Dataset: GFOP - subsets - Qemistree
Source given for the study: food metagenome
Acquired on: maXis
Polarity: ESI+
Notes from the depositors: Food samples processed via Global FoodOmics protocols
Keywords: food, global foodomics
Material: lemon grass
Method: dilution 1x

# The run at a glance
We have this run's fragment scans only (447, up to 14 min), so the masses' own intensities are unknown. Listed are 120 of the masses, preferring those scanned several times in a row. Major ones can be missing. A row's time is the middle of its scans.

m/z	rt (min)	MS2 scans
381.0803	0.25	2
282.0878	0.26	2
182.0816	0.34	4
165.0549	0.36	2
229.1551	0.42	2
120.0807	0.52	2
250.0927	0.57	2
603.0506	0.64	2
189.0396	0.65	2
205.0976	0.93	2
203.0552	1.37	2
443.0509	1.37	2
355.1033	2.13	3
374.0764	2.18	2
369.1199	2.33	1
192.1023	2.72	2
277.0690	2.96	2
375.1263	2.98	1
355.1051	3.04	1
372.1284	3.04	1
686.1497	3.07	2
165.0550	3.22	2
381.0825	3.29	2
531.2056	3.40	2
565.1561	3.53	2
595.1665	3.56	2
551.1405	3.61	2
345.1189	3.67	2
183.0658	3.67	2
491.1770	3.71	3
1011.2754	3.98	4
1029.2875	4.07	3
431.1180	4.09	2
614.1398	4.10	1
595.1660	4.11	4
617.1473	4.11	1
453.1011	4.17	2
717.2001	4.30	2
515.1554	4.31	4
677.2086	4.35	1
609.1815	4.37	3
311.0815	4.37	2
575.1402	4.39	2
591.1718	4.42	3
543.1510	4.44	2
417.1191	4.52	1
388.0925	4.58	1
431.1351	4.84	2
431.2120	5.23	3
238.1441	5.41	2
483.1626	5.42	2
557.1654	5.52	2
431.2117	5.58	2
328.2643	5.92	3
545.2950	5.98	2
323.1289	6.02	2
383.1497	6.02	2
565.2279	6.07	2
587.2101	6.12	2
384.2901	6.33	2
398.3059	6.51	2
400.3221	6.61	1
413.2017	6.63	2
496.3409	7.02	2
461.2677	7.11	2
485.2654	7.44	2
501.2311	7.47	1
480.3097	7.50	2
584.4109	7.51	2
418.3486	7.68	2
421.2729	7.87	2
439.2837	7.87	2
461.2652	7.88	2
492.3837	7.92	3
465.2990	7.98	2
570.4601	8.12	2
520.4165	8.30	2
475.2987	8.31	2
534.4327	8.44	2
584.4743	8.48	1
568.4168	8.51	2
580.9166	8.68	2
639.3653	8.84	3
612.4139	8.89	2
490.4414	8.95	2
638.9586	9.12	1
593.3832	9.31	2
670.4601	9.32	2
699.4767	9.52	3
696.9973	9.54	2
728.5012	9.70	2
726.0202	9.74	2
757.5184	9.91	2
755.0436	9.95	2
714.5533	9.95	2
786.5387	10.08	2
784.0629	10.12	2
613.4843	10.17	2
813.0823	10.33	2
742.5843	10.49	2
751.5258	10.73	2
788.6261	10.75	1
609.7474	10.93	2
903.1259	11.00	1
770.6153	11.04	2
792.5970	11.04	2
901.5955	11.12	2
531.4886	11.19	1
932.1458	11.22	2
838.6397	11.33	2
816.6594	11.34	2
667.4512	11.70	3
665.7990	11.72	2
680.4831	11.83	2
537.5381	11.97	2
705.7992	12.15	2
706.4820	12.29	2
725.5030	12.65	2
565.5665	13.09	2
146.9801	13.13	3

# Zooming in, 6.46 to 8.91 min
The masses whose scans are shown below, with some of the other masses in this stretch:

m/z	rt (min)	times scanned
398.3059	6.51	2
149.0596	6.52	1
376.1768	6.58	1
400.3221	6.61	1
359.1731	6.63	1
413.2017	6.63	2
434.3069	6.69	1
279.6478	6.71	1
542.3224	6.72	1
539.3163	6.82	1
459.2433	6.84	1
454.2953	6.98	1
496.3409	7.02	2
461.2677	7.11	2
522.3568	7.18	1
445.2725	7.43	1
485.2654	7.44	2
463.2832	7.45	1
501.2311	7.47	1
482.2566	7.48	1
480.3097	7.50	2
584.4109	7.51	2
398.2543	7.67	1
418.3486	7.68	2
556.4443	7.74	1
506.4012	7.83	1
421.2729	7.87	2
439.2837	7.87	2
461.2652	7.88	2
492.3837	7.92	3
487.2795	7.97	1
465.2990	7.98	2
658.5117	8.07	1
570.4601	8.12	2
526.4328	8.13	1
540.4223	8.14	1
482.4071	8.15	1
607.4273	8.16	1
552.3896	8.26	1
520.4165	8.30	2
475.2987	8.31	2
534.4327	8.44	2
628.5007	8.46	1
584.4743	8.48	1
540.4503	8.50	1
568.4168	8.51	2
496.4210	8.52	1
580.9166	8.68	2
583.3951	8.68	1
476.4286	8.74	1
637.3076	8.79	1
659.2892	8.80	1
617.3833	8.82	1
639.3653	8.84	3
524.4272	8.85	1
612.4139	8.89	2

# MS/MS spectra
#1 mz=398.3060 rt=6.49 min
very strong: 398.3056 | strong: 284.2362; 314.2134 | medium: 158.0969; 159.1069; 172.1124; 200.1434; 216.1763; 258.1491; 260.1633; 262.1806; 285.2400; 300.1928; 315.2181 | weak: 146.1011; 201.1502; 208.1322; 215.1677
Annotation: Best ion formula, uncertain: C26H40NO2+. Confidence 0.76.
Peak assignments:
158.0969 C11H12N+
172.1124 C12H14N+
200.1434 C14H18N+ (C12H22O2 lost)
201.1502 C14H19N+•
208.1322 C12H18NO2+ (C14H22 lost)
215.1677 C15H21N+•
258.1491 C16H20NO2+ (C10H20 lost)
260.1633 C16H22NO2+ (C10H18 lost)
262.1806 C16H24NO2+ (C10H16 lost)
284.2362 C20H30N+ (C6H10O2 lost)
398.3056 C26H40NO2+ precursor

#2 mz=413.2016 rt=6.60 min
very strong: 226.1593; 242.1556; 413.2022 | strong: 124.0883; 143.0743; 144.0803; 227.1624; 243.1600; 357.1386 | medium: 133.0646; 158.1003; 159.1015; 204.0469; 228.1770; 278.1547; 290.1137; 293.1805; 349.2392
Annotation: Losses from the precursor: C4H8 to 357.1386. Low-mass fragments fit 159.1015 C8H15O3+, 144.0803 C10H10N+. Formula candidates: C22H29N4O2S+, score 0.37. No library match.

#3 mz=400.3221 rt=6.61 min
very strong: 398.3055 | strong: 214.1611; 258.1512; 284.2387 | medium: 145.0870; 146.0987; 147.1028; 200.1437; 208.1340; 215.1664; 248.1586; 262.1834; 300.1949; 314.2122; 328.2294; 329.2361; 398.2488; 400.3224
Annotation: Formula candidates: C26H42NO2+, score 0.75. Top candidate: [M+H]+ of C26H41NO2. Assuming C26H42NO2+: fragment formulas: 314.2122 C20H28NO2+, 300.1949 C19H26NO2+, 208.1340 C12H18NO2+, 200.1437 C14H18N+. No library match.

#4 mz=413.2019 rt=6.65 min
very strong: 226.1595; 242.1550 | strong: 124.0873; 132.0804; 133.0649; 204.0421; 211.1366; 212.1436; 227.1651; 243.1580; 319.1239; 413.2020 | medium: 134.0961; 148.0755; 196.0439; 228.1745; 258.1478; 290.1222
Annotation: Low-mass fragments fit 134.0961 C9H12N+, 132.0804 C9H10N+. Formula: undetermined. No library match.

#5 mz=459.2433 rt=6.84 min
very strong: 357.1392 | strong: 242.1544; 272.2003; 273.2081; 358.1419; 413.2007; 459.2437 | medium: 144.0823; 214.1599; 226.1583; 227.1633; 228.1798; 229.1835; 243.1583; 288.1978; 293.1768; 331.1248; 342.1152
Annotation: Losses from the precursor: C2H6O to 413.2007. Formula candidates: C24H35N4O3S+, score 0.09. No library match.

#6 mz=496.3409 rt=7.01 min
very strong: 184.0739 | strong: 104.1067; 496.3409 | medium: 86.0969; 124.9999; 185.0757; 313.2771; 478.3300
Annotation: Fragments are those of a lysophosphatidylcholine. Mass fits LPC 16:0, C24H50NO7P, as [M+H]+.
Peak assignments:
86.0969 C5H12N+
104.1067 C5H14NO+
124.9999 C2H6O4P+
184.0739 C5H15NO4P+
478.3300 C24H49NO6P+ (H2O lost)
496.3409 C24H51NO7P+ precursor

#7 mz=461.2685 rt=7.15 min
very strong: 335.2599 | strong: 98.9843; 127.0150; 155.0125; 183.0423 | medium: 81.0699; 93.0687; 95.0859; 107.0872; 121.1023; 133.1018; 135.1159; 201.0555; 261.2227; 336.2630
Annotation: C23H42O7P+; most likely C23H41O7P as [M+H]+. No structure assigned. Confidence 0.98. Class: Glycerophospholipids.
Peak assignments:
81.0699 C6H9+
95.0859 C7H11+
98.9843 H4O4P+
127.0150 C2H8O4P+
133.1018 C10H13+
135.1159 C10H15+
183.0423 C5H12O5P+
201.0555 C12H9O3+
Possible structures for C23H41O7P [M+H]+ (probability):
CCC=CCC=CCC=CCCCCCCCC(=O)OCC(O)COP(=O)(O)OCC, p=0.44
CCC=CCC=CCC=CCCCCCCCC(=O)OC(CO)COP(=O)(O)OCC (in silico), p=0.04
none of these, p=0.52

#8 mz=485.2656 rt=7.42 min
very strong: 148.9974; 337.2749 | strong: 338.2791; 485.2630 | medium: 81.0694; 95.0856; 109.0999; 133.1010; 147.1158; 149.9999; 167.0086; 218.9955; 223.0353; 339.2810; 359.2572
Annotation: Tentatively CCCCCC=CCC=CCCCCCCCC(=O)OCC(O)COP(=O)(O)OCC or a related isomer (C23H43O7P, [M+Na]+). Confidence 0.52. Class: Glycerophospholipids.
Peak assignments:
81.0694 C6H9+
95.0856 C7H11+
133.1010 C10H13+
148.9974 C2H7NaO4P+
167.0086 C2H9NaO5P+
337.2749 C21H37O3+ (C2H6NaO4P lost)
359.2572 C21H36NaO3+ (C2H7O4P lost)
485.2630 C23H43NaO7P+ precursor
Possible structures for C23H43O7P [M+Na]+ (probability):
CCCCCC=CCC=CCCCCCCCC(=O)OCC(O)COP(=O)(O)OCC, p=0.35
CCCCCC=CCC=CCCCCCCCC(=O)OCC(O)COP(=O)(OC)OC (in silico), p=0.07
none of these, p=0.58

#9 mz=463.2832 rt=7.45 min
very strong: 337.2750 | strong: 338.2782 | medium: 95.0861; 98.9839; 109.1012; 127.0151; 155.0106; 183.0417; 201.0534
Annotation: Appears at about the same time as scan 8, and the two masses fit one molecule, C23H43O7P, as [M+Na]+ there and [M+H]+ here. Tentatively CCCCCC=CCC=CCCCCCCCC(=O)OCC(O)COP(=O)(O)OCC or a related isomer (C23H43O7P, [M+H]+). Confidence 0.53. Class: Glycerophospholipids.
Peak assignments:
95.0861 C7H11+
98.9839 H4O4P+
109.1012 C8H13+
127.0151 C2H8O4P+
155.0106 C3H8O5P+
183.0417 C5H12O5P+
337.2750 C21H37O3+ (C2H7O4P lost)
Possible structures for C23H43O7P [M+H]+ (probability):
CCCCCC=CCC=CCCCCCCCC(=O)OCC(O)COP(=O)(O)OCC, p=0.41
CCCCCC=CCC=CCCCCCCCC(=O)OC(CO)COP(=O)(O)OCC (in silico), p=0.05
none of these, p=0.54

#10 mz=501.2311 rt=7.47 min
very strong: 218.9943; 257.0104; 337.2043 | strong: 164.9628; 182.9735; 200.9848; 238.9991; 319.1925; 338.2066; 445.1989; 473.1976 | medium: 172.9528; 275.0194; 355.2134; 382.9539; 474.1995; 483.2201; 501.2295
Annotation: Losses from the precursor: H2O to 483.2201, C2H4 to 473.1976. Formula: undetermined. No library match.

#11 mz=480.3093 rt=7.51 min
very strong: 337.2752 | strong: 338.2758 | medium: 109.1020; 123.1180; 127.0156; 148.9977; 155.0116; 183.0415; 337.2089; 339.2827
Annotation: Comes out with scan 8, and the two masses fit one molecule, C23H43O7P, as [M+Na]+ there and [M+NH4]+ here. The ion is then C23H47NO7P+.
Peak assignments:
109.1020 C8H13+
127.0156 C2H8O4P+
183.0415 C5H12O5P+
337.2752 C21H37O3+

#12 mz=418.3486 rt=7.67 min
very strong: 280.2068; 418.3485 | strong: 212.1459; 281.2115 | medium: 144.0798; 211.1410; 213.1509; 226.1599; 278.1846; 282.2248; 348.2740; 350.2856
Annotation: Formula candidates: C30H44N+, score 0.72. Top candidate: [M+H]+ of C30H43N. Assuming C30H44N+: assigned ions: 350.2856 C25H36N+, 280.2068 C20H26N+, 226.1599 C16H20N+, 144.0798 C10H10N+. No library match.

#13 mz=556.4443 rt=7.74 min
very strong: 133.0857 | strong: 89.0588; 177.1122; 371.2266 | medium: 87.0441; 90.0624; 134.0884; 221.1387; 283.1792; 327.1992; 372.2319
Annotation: [M+NH4]+ of C28H58O9; probably Octaethylene glycol monododecyl ether, CCCCCCCCCCCCOCCOCCOCCOCCOCCOCCOCCOCCO or a near isomer. Confidence 0.73.
Peak assignments:
87.0441 C4H7O2+
89.0588 C4H9O2+
133.0857 C6H13O3+
177.1122 C8H17O4+
221.1387 C10H21O5+
371.2266 C16H35O9+ (C12H27N lost)

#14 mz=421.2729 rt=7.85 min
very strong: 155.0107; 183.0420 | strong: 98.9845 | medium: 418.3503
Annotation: Best ion formula, uncertain: C21H42O6P+. Confidence 0.58.
Peak assignments:
98.9845 H4O4P+
155.0107 C3H8O5P+
183.0420 C5H12O5P+

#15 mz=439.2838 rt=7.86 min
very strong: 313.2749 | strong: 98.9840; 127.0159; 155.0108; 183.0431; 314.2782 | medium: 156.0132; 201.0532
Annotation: Tentatively CCCCCCCCCCCCCCCC(=O)OCC(O)COP(=O)(O)OCC or a related isomer (C21H43O7P, [M+H]+). Confidence 0.69. Class: Glycerophospholipids.
Peak assignments:
98.9840 H4O4P+
127.0159 C2H8O4P+
155.0108 C3H8O5P+
201.0532 C5H14O6P+
313.2749 C19H37O3+ (C2H7O4P lost)

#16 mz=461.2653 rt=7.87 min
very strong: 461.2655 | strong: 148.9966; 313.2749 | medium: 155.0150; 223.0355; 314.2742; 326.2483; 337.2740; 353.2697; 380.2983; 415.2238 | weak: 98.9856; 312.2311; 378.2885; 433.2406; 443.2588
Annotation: Comes out with scan 15, and together they fit one molecule, C21H43O7P, as [M+H]+ there and [M+Na]+ here. So this ion is probably C21H43NaO7P+.
Peak assignments:
148.9966 C2H7NaO4P+
313.2749 C19H37O3+ (C2H6NaO4P lost)
353.2697 C21H37O4+
415.2238 C19H37NaO6P+ (C2H6O lost)
461.2655 C21H43NaO7P+ precursor
Possible structures for C21H43O7P [M+Na]+ (probability):
CCCCCCCCCCCCCCCC(=O)OCC(O)COP(=O)(O)OCC, p=0.28
CCCCCCCCCCCCCCCC(=O)OCC(O)COP(=O)(OC)OC, p=0.24
none of these, p=0.48

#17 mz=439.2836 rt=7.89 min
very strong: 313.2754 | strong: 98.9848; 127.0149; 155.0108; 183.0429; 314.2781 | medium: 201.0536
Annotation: Best ion formula, uncertain: C21H44O7P+. This ion alone may not settle the call.

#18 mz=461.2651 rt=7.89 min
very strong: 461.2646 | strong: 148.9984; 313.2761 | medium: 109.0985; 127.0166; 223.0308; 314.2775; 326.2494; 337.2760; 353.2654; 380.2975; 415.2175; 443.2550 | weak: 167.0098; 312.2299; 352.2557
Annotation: Comes out with scan 15, and together they fit one molecule, C21H43O7P, as [M+H]+ there and [M+Na]+ here. So this ion is probably C21H43NaO7P+.

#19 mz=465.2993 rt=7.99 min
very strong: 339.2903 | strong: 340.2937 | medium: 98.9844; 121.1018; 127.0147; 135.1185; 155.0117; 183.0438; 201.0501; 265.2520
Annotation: C23H46O7P+; most likely C23H45O7P as [M+H]+. No structure assigned. Confidence 0.98. Class: Glycerophospholipids.
Peak assignments:
98.9844 H4O4P+
121.1018 C9H13+
127.0147 C2H8O4P+
265.2520 C18H33O+
339.2903 C21H39O3+ (C2H7O4P lost)
Possible structures for C23H45O7P [M+H]+ (probability):
CCCCCCCCC=CCCCCCCCC(=O)OCC(O)COP(=O)(O)OCC, p=0.48
CCCCCCCCC=CCCCCCCCC(=O)OCC(O)COP(=O)(OC)OC, p=0.19
none of these, p=0.33

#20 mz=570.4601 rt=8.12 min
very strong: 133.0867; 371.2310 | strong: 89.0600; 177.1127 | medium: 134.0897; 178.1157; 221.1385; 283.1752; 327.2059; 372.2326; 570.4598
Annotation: C29H64NO9+; most likely C29H60O9 as [M+NH4]+. No structure assigned. Confidence 0.95. Class: Organooxygen compounds.
Peak assignments:
89.0600 C4H9O2+
133.0867 C6H13O3+
177.1127 C8H17O4+
221.1385 C10H21O5+
283.1752 C12H27O7+
570.4598 C29H64NO9+ precursor
Possible structures for C29H60O9 [M+NH4]+ (probability):
CCCCCCCCCCCC(C)OCCOCCOCCOCCOCCOCCOCCOCCO, p=0.26
CCCCCCCCCCCCCOCCOCCOCCOCCOCCOCCOCCOCCO, p=0.14
CCCCCCCCCCC(CC)OCCOCCOCCOCCOCCOCCOCCOCCO (in silico), p=0.04
CCCCCCC(CCCCCC)OCCOCCOCCOCCOCCOCCOCCOCCO (in silico), p=0.03
none of these, p=0.53

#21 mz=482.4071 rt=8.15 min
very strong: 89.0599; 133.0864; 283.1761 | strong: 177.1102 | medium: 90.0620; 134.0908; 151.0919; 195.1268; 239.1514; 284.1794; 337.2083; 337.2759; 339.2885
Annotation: C25H56NO7+; most likely C25H52O7 as [M+NH4]+. No structure assigned. Confidence 0.87. Class: Organooxygen compounds.
Peak assignments:
283.1761 C12H27O7+ (C13H29N lost)
Possible structures for C25H52O7 [M+NH4]+ (probability):
CCCCCCCCCCCCCOCCOCCOCCOCCOCCOCCO, p=0.27
CCCCCCCCCCCC(C)OCCOCCOCCOCCOCCOCCO (in silico), p=0.08
none of these, p=0.65

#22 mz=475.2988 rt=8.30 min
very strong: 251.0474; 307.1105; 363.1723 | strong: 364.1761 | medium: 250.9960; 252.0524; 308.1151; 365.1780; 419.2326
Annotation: C28H44O4P+; most likely C28H43O4P as [M+H]+. No structure assigned. Confidence 0.90.
Peak assignments:
251.0474 C12H12O4P+
307.1105 C16H20O4P+ (C12H24 lost)
363.1723 C20H28O4P+ (C8H16 lost)
419.2326 C24H36O4P+ (C4H8 lost)

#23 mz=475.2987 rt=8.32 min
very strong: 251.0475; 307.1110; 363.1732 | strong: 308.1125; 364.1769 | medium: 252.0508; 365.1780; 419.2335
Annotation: C28H44O4P+; most likely C28H43O4P as [M+H]+. No structure assigned. Confidence 0.90. Class: Organic phosphoric acids and derivatives.
Peak assignments:
251.0475 C12H12O4P+
363.1732 C20H28O4P+ (C8H16 lost)
419.2335 C24H36O4P+ (C4H8 lost)

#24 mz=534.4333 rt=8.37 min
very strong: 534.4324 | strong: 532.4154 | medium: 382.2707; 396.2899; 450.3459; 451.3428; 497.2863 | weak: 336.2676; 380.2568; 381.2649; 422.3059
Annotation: Formula candidates: C36H56NO2+, score 0.42. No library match.

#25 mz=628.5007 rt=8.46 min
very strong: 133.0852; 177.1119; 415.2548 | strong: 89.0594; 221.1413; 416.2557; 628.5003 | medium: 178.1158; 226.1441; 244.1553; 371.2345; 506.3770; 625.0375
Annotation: C32H70NO10+; most likely C32H66O10 as [M+NH4]+. No structure assigned. Confidence 0.75. Class: Organooxygen compounds.
Peak assignments:
89.0594 C4H9O2+
133.0852 C6H13O3+
177.1119 C8H17O4+
221.1413 C13H19NO2+•
226.1441 C12H20NO3+
244.1553 C12H22NO4+
415.2548 C18H39O10+
628.5003 C32H70NO10+ precursor
Possible structures for C32H66O10 [M+NH4]+ (probability):
CCCCCCCCCCCCCCOCCOCCOCCOCCOCCOCCOCCOCCOCCO, p=0.28
CCCCCCCCCCCCC(C)OCCOCCOCCOCCOCCOCCOCCOCCOCCO (in silico), p=0.04
none of these, p=0.68

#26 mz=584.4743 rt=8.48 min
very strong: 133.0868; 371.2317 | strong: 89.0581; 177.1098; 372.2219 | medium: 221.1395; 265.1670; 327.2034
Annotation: Best ion formula, uncertain: C30H66NO9+. A better scan would help confirm this. Much of the strong signal is not assigned to this ion.

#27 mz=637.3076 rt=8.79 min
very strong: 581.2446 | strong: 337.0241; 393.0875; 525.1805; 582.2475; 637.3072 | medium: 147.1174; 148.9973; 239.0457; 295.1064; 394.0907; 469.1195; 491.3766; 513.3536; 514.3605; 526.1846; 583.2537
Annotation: Best ion formula, uncertain: C33H51O8P2+. Confidence 0.58.
Peak assignments:
147.1174 C11H15+
239.0457 C11H12O4P+
295.1064 C8H25O7P2+
337.0241 C11H15O8P2+
393.0875 C15H23O8P2+
469.1195 C21H27O8P2+ (C12H24 lost)
525.1805 C25H35O8P2+ (C8H16 lost)
581.2446 C29H43O8P2+ (C4H8 lost)
637.3072 C33H51O8P2+ precursor
Possible structures for C33H50O8P2 [M+H]+ (probability):
CC(C)(C)c1ccc(OP2(=O)OCC3(CO2)COP(=O)(Oc2ccc(C(C)(C)C)cc2C(C)(C)C)OC3)c(C(C)(C)C)c1, p=0.47
none of these, p=0.53

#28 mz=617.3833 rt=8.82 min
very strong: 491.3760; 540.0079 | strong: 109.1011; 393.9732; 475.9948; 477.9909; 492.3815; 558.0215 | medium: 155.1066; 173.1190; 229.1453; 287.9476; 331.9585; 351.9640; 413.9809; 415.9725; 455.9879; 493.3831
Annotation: Low-mass fragments fit 155.1066 C9H15O2+, 109.1011 C8H13+. Formula: undetermined. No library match.

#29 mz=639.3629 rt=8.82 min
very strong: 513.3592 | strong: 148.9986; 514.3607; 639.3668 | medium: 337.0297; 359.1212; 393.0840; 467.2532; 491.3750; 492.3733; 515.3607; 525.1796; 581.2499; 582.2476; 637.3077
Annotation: Formula candidates: C34H52N2NaO8+, score 0.18. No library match.

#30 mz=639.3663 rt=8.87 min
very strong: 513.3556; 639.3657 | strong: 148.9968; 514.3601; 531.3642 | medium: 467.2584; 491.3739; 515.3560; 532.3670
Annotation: Best ion formula, uncertain: C32H57NaO9P+. Confidence 0.50.
Peak assignments:
148.9968 C2H7NaO4P+
491.3739 C30H51O5+ (C2H6NaO4P lost)
531.3642 C30H52NaO6+ (C2H5O3P lost)
639.3657 C32H57NaO9P+ precursor

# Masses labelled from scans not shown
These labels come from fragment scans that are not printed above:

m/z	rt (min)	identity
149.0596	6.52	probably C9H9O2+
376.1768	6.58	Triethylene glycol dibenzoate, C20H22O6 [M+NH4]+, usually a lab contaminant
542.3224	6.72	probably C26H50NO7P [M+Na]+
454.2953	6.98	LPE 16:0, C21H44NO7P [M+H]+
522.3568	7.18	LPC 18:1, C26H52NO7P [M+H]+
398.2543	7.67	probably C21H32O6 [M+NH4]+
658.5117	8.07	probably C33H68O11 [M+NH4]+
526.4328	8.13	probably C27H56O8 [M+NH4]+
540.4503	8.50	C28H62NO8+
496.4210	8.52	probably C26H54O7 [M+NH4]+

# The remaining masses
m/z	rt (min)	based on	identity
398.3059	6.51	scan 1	tentatively C26H40NO2+
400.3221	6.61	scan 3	unlabelled
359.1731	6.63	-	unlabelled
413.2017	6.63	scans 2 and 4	unlabelled
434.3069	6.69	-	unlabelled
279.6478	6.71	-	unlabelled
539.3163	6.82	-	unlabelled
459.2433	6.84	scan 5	unlabelled
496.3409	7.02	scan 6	LPC 16:0, C24H50NO7P [M+H]+
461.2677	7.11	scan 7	probably C23H41O7P [M+H]+
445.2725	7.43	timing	probably [M+H-H2O]+ of the molecule that gives 463.2832 (tentatively CCCCCC=CCC=CCCCCCCCC(=O)OCC(O)COP(=O)(O)OCC or an isomer)
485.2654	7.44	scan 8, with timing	probably [M+Na]+ of the molecule that gives 463.2832 (tentatively CCCCCC=CCC=CCCCCCCCC(=O)OCC(O)COP(=O)(O)OCC or an isomer)
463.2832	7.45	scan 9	tentatively CCCCCC=CCC=CCCCCCCCC(=O)OCC(O)COP(=O)(O)OCC or an isomer, C23H43O7P [M+H]+
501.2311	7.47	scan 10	unlabelled
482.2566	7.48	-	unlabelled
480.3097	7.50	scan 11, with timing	probably [M+NH4]+ of the molecule that gives 463.2832 (tentatively CCCCCC=CCC=CCCCCCCCC(=O)OCC(O)COP(=O)(O)OCC or an isomer)
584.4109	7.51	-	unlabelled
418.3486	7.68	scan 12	unlabelled
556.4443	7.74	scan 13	likely Octaethylene glycol monododecyl ether or an isomer, C28H58O9 [M+NH4]+, usually a lab contaminant
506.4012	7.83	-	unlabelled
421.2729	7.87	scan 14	tentatively C21H42O6P+
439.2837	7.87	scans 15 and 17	tentatively CCCCCCCCCCCCCCCC(=O)OCC(O)COP(=O)(O)OCC or an isomer, C21H43O7P [M+H]+
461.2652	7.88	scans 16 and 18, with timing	probably [M+Na]+ of the molecule that gives 439.2837 (tentatively CCCCCCCCCCCCCCCC(=O)OCC(O)COP(=O)(O)OCC or an isomer)
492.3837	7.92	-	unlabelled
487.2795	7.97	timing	probably [M+Na]+ of the molecule that gives 465.2990 (C23H45O7P)
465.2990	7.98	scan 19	probably C23H45O7P [M+H]+
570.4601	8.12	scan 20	probably C29H60O9 [M+NH4]+
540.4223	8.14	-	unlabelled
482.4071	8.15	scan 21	probably C25H52O7 [M+NH4]+
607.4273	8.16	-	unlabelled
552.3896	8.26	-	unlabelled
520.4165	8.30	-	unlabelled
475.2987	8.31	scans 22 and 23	probably C28H43O4P [M+H]+
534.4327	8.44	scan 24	unlabelled
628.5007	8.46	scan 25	probably C32H66O10 [M+NH4]+
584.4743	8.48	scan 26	tentatively C30H66NO9+ (the spectrum may be mixed)
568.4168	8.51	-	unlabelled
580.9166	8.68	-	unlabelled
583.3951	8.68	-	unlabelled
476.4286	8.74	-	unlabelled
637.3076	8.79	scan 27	tentatively C33H51O8P2+
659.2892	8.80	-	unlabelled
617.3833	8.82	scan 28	unlabelled
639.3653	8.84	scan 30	tentatively C32H57NaO9P+
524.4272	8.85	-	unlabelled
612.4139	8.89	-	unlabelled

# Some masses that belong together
- At 7.45 min, 4 masses probably come from one molecule, tentatively CCCCCC=CCC=CCCCCCCCC(=O)OCC(O)COP(=O)(O)OCC or an isomer (C23H43O7P): 463.2832 [M+H]+, 485.2654 [M+Na]+, 480.3097 [M+NH4]+ and 445.2725 [M+H-H2O]+.
- At 7.87 min, 2 masses probably come from one molecule, tentatively CCCCCCCCCCCCCCCC(=O)OCC(O)COP(=O)(O)OCC or an isomer (C21H43O7P): 439.2837 [M+H]+ and 461.2652 [M+Na]+.
- At 7.98 min, 2 masses probably come from one molecule, C23H45O7P: 465.2990 [M+H]+ and 487.2795 [M+Na]+.